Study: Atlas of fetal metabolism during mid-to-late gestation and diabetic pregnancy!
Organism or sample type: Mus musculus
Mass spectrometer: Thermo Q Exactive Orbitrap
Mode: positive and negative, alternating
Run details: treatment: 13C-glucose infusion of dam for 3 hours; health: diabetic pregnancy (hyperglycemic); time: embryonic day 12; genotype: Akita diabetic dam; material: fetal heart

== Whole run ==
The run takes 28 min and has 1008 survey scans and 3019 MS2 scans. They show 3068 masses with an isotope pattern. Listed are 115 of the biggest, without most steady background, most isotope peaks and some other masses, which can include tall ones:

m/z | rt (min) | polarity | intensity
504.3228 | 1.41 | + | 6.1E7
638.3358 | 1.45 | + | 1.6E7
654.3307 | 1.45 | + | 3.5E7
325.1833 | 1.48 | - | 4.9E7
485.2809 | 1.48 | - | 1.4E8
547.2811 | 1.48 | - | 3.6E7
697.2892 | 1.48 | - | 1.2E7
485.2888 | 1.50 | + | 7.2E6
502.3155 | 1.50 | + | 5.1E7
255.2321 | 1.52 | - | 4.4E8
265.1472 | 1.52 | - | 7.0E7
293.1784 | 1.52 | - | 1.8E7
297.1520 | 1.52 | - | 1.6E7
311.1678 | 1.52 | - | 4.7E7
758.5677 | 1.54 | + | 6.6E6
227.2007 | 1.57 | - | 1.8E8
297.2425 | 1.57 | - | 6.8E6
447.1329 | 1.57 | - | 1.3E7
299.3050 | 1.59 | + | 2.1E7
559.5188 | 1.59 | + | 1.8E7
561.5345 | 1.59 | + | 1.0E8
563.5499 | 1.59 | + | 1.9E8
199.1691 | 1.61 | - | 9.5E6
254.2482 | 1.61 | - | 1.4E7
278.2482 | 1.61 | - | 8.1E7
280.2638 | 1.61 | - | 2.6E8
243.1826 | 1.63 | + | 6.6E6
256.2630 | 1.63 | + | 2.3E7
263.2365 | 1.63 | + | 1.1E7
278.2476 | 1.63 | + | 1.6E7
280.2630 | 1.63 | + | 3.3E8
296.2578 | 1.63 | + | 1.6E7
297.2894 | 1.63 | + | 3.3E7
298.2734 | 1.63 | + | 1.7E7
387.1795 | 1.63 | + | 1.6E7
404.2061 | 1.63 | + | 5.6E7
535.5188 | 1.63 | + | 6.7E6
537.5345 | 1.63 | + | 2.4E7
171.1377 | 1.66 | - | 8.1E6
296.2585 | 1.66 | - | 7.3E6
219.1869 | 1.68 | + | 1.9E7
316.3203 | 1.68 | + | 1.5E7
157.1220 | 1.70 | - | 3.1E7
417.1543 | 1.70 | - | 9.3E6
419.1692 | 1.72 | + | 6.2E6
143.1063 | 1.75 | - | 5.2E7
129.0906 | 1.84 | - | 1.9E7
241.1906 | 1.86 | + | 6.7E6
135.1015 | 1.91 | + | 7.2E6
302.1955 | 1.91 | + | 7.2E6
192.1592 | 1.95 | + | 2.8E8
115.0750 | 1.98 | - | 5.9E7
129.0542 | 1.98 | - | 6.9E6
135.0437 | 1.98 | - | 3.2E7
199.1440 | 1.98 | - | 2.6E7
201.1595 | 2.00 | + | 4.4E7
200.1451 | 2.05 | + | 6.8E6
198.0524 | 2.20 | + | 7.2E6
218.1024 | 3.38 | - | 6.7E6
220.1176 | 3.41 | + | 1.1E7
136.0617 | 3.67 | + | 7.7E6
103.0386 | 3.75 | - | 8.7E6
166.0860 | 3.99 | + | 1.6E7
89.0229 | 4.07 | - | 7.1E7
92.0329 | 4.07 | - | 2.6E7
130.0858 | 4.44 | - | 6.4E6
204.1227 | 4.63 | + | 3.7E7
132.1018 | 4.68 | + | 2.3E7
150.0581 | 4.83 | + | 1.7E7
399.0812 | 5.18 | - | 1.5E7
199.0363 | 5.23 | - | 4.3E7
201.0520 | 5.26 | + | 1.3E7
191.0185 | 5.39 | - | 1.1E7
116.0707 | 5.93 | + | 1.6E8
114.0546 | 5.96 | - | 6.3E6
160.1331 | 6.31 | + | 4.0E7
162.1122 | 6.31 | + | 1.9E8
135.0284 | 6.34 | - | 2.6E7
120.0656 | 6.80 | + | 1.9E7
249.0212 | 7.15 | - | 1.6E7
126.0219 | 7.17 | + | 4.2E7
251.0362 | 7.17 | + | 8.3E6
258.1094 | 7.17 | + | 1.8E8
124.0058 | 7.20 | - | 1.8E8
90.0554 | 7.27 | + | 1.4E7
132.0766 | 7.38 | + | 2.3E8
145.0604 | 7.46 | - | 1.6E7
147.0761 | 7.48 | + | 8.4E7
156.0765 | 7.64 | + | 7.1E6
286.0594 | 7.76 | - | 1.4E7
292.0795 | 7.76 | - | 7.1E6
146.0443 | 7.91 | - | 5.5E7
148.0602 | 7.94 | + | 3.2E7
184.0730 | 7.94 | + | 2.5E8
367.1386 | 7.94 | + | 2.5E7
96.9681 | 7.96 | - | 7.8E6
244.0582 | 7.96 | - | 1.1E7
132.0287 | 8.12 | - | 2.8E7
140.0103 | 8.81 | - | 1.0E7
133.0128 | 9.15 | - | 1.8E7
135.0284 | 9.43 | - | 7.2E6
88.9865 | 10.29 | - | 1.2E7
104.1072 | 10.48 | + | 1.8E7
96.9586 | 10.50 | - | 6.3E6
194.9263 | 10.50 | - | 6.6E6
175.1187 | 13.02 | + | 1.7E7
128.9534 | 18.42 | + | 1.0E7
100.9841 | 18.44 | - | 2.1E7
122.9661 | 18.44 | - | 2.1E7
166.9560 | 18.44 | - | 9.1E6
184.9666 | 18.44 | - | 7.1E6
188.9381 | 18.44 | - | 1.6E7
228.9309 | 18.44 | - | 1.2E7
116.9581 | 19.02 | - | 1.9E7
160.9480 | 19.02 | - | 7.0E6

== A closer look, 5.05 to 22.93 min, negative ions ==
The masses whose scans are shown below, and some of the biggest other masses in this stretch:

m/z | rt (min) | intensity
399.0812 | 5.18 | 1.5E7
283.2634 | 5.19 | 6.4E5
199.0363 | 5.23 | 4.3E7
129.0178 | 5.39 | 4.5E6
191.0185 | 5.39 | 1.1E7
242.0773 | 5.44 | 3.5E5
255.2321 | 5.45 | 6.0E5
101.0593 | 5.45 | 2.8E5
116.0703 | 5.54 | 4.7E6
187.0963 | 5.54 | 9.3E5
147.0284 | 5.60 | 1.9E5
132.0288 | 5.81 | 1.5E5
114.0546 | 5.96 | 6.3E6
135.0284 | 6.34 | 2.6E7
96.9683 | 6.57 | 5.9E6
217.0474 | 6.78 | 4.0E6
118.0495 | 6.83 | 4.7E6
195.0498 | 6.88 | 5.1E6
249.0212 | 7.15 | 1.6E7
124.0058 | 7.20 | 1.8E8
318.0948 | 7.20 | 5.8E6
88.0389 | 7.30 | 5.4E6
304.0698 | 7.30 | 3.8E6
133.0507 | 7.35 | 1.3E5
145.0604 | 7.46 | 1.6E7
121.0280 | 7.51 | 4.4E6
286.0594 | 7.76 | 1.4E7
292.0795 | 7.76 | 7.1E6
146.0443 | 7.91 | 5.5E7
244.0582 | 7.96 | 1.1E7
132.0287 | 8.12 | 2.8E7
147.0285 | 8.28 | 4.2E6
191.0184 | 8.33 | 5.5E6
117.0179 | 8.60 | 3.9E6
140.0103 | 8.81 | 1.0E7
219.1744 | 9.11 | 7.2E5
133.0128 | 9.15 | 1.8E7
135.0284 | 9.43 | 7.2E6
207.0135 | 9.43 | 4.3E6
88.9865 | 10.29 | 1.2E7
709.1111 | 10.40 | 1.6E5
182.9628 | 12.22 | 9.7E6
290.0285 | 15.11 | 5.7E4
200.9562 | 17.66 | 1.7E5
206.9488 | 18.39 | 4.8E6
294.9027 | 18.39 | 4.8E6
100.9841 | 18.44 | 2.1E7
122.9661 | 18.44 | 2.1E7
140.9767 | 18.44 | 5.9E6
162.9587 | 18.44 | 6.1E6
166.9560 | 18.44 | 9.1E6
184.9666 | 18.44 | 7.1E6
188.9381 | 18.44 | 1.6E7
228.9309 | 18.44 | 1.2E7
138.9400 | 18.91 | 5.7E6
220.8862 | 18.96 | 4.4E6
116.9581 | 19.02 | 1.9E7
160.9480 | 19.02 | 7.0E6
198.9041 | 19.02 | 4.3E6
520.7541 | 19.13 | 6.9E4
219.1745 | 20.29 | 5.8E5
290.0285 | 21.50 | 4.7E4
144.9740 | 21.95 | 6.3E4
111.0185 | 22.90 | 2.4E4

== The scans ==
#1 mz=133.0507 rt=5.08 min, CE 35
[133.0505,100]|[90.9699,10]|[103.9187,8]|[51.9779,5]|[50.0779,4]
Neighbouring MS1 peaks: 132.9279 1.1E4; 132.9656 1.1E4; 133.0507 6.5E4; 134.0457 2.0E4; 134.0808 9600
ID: Ion formula probably C5H9O4-.

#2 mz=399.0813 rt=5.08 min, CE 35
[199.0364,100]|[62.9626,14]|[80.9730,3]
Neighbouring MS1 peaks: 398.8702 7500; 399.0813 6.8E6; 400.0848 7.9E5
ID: Possibly a dimer of the ion at 199.0364.

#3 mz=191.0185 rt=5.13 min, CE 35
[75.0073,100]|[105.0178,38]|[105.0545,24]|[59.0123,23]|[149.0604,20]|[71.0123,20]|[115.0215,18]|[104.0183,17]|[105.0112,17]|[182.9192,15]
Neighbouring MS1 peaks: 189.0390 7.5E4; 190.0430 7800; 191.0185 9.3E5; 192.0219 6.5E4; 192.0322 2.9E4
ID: Ion formula probably C6H7O7-. This scan alone may not settle the call. Much of the strong signal is not assigned to this ion.

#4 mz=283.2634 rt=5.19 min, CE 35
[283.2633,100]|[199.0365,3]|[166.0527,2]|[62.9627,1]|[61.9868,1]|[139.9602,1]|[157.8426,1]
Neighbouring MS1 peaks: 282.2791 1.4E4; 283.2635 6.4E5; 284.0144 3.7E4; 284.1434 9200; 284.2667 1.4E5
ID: Ion formula probably C18H35O2-.

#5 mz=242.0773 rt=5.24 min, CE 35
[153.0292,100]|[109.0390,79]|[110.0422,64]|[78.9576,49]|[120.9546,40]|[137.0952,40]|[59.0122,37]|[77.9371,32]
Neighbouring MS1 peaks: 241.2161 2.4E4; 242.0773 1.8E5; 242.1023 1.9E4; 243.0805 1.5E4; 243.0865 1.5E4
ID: Composition C9H12N3O5-; not identified further. This scan alone may not settle the call.

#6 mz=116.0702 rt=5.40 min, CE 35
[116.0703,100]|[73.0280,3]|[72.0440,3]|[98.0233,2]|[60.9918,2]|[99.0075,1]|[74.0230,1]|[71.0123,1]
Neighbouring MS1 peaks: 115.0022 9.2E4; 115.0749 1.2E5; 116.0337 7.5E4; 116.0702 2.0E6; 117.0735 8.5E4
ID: Losses from the precursor: C3H6 to 74.0230, C2H7N to 71.0123.

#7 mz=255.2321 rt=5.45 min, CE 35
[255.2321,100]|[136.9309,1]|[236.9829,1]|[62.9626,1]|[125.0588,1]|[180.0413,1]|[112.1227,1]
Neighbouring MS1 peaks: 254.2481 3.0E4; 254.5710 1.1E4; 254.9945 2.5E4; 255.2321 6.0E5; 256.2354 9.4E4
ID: Ion formula probably C16H31O2-.

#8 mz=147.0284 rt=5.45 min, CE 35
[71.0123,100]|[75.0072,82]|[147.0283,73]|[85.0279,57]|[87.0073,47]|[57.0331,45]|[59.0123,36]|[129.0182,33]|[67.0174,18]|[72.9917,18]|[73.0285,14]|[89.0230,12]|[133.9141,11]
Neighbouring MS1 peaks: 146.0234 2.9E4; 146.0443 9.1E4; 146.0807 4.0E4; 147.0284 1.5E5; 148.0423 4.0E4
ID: Losses from the precursor: H2O to 129.0182, C2H4O2 to 87.0073, C2H2O3 to 73.0285.

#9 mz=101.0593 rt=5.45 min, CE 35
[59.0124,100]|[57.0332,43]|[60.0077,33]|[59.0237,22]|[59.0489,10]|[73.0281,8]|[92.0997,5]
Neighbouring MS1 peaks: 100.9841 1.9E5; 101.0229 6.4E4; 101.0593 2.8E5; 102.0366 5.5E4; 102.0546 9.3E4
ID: Losses from the precursor: C2H2O to 59.0489, C3H6 to 59.0124.

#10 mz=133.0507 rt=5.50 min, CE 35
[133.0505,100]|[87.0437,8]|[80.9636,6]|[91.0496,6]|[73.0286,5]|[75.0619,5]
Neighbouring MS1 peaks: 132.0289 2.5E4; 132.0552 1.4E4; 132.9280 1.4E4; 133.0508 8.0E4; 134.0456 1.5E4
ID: Ion formula probably C5H9O4-.

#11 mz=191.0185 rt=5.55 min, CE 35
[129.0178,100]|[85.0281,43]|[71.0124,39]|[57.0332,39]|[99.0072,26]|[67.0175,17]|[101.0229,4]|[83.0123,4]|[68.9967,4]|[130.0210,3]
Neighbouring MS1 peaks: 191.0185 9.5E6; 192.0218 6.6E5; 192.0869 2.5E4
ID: Ion formula probably C6H7O7-. This scan alone may not settle the call.

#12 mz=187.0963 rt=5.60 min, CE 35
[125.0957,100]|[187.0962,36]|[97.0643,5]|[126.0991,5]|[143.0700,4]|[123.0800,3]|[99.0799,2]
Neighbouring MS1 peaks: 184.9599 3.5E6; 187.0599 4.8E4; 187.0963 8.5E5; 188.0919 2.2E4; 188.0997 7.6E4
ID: Composition C9H15O4-; not identified further. This scan alone may not settle the call. Much of the strong signal is not assigned to this ion.

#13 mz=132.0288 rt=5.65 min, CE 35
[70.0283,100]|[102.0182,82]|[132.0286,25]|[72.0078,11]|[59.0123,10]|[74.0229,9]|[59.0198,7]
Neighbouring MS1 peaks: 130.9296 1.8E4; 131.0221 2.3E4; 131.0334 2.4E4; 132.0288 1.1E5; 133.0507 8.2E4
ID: Losses from the precursor: CH2O to 102.0182, C2H4O2 to 72.0078.

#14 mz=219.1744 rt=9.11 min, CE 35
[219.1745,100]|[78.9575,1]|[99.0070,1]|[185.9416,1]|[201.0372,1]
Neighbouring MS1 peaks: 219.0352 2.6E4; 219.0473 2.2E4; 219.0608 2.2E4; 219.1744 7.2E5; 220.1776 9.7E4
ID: Ion formula probably C15H23O-.

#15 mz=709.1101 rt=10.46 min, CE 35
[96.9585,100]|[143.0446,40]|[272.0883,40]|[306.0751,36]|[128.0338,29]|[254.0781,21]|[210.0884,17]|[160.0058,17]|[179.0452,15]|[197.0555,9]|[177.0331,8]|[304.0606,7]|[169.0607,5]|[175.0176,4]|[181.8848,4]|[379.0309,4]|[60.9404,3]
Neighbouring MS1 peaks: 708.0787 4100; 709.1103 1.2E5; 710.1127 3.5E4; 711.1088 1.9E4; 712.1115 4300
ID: Unassigned.

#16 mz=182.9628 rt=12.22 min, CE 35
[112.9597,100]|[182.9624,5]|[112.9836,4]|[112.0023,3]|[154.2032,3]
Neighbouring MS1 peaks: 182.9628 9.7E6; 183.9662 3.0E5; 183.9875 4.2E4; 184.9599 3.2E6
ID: Likely inorganic or metal-containing ion. (p = 0.65)

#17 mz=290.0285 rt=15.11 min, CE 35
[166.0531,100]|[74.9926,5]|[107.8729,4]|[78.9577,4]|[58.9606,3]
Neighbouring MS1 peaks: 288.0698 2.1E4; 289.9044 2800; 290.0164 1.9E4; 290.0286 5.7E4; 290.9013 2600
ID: Tentative formulas, best first: C13H13BrN3- 0.31.

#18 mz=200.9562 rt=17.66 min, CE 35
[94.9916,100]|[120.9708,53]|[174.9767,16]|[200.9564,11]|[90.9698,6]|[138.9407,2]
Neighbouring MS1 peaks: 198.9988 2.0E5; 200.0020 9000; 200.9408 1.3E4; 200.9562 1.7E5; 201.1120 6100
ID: Likely inorganic or metal-containing ion. (p = 0.80)

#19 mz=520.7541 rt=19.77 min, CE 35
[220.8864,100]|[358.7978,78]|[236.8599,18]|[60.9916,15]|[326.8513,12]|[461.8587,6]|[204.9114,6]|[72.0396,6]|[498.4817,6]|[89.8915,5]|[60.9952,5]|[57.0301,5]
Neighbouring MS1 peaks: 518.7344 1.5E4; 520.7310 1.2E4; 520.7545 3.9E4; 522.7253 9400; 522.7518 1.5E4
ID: Likely inorganic or metal-containing ion. (p = 0.80)

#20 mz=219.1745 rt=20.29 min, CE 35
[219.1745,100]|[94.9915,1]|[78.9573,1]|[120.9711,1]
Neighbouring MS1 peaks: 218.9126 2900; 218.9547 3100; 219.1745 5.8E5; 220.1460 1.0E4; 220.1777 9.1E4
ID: Ion formula probably C15H23O-.

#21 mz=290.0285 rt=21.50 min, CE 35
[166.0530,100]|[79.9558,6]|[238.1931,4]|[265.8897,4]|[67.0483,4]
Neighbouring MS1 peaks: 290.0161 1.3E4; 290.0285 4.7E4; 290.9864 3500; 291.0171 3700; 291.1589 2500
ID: Tentative formulas, best first: C13H13BrN3- 0.27.

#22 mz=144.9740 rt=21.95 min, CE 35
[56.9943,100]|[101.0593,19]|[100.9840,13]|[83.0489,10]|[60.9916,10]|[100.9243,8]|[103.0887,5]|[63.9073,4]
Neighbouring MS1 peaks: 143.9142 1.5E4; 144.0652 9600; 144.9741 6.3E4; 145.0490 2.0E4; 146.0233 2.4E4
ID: Losses from the precursor: CO2 to 100.9840.

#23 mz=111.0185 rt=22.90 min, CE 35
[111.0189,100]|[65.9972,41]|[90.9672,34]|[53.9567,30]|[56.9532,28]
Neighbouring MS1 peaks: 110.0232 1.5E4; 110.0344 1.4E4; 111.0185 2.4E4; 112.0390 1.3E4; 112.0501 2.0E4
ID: Likely inorganic or metal-containing ion. (p = 0.65) The spectrum may be mixed.

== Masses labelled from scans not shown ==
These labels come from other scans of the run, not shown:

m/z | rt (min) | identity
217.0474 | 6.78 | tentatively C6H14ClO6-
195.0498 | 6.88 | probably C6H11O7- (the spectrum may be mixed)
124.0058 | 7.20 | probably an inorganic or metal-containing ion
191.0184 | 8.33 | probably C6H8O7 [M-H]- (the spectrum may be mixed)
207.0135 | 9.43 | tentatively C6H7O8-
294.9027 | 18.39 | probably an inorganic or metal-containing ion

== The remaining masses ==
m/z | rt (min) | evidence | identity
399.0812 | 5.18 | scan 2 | unknown
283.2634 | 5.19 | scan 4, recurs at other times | tentatively C18H35O2- (perhaps background, or a peak's tail)
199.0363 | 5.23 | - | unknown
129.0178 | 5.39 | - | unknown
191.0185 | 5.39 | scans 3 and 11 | tentatively C6H7O7- (the spectrum may be mixed)
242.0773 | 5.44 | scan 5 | probably C9H12N3O5-
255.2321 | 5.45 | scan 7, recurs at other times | tentatively C16H31O2- (perhaps background, or a peak's tail)
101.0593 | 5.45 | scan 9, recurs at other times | unknown (perhaps background, or a peak's tail)
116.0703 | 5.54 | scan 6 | unknown
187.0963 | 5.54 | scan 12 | probably C9H15O4- (the spectrum may be mixed)
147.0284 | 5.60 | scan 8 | unknown
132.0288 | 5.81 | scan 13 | unknown
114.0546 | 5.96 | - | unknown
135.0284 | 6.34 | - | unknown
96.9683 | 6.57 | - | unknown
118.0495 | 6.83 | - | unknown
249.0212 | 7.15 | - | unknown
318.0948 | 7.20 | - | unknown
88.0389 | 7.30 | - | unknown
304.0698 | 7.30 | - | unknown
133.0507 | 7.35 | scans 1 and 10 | tentatively C5H9O4-
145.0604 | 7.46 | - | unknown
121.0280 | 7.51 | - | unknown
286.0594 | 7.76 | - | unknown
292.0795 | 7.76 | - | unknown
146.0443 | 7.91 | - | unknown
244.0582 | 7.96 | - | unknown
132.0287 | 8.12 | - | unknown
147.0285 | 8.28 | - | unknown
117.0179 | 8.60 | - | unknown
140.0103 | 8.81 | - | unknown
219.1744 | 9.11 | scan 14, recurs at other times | tentatively C15H23O- (perhaps background, or a peak's tail)
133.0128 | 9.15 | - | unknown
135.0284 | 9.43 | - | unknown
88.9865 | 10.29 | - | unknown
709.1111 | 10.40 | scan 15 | unknown
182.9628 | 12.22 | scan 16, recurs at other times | probably an inorganic or metal-containing ion (perhaps background, or a peak's tail)
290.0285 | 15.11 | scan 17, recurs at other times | unknown (perhaps background, or a peak's tail)
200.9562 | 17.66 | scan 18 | probably an inorganic or metal-containing ion
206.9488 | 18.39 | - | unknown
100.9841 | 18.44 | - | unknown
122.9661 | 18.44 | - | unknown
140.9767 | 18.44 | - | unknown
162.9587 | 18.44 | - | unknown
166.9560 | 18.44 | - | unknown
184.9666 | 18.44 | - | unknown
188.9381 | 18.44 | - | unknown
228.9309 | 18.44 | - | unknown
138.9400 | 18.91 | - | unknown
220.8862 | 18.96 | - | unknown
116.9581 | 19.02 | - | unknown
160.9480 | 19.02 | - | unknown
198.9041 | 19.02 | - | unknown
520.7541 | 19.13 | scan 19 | probably an inorganic or metal-containing ion
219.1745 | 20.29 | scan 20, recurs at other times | tentatively C15H23O- (perhaps background, or a peak's tail)
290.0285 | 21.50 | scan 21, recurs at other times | unknown (perhaps background, or a peak's tail)
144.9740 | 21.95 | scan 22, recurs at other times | unknown (perhaps background, or a peak's tail)
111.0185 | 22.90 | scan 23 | probably an inorganic or metal-containing ion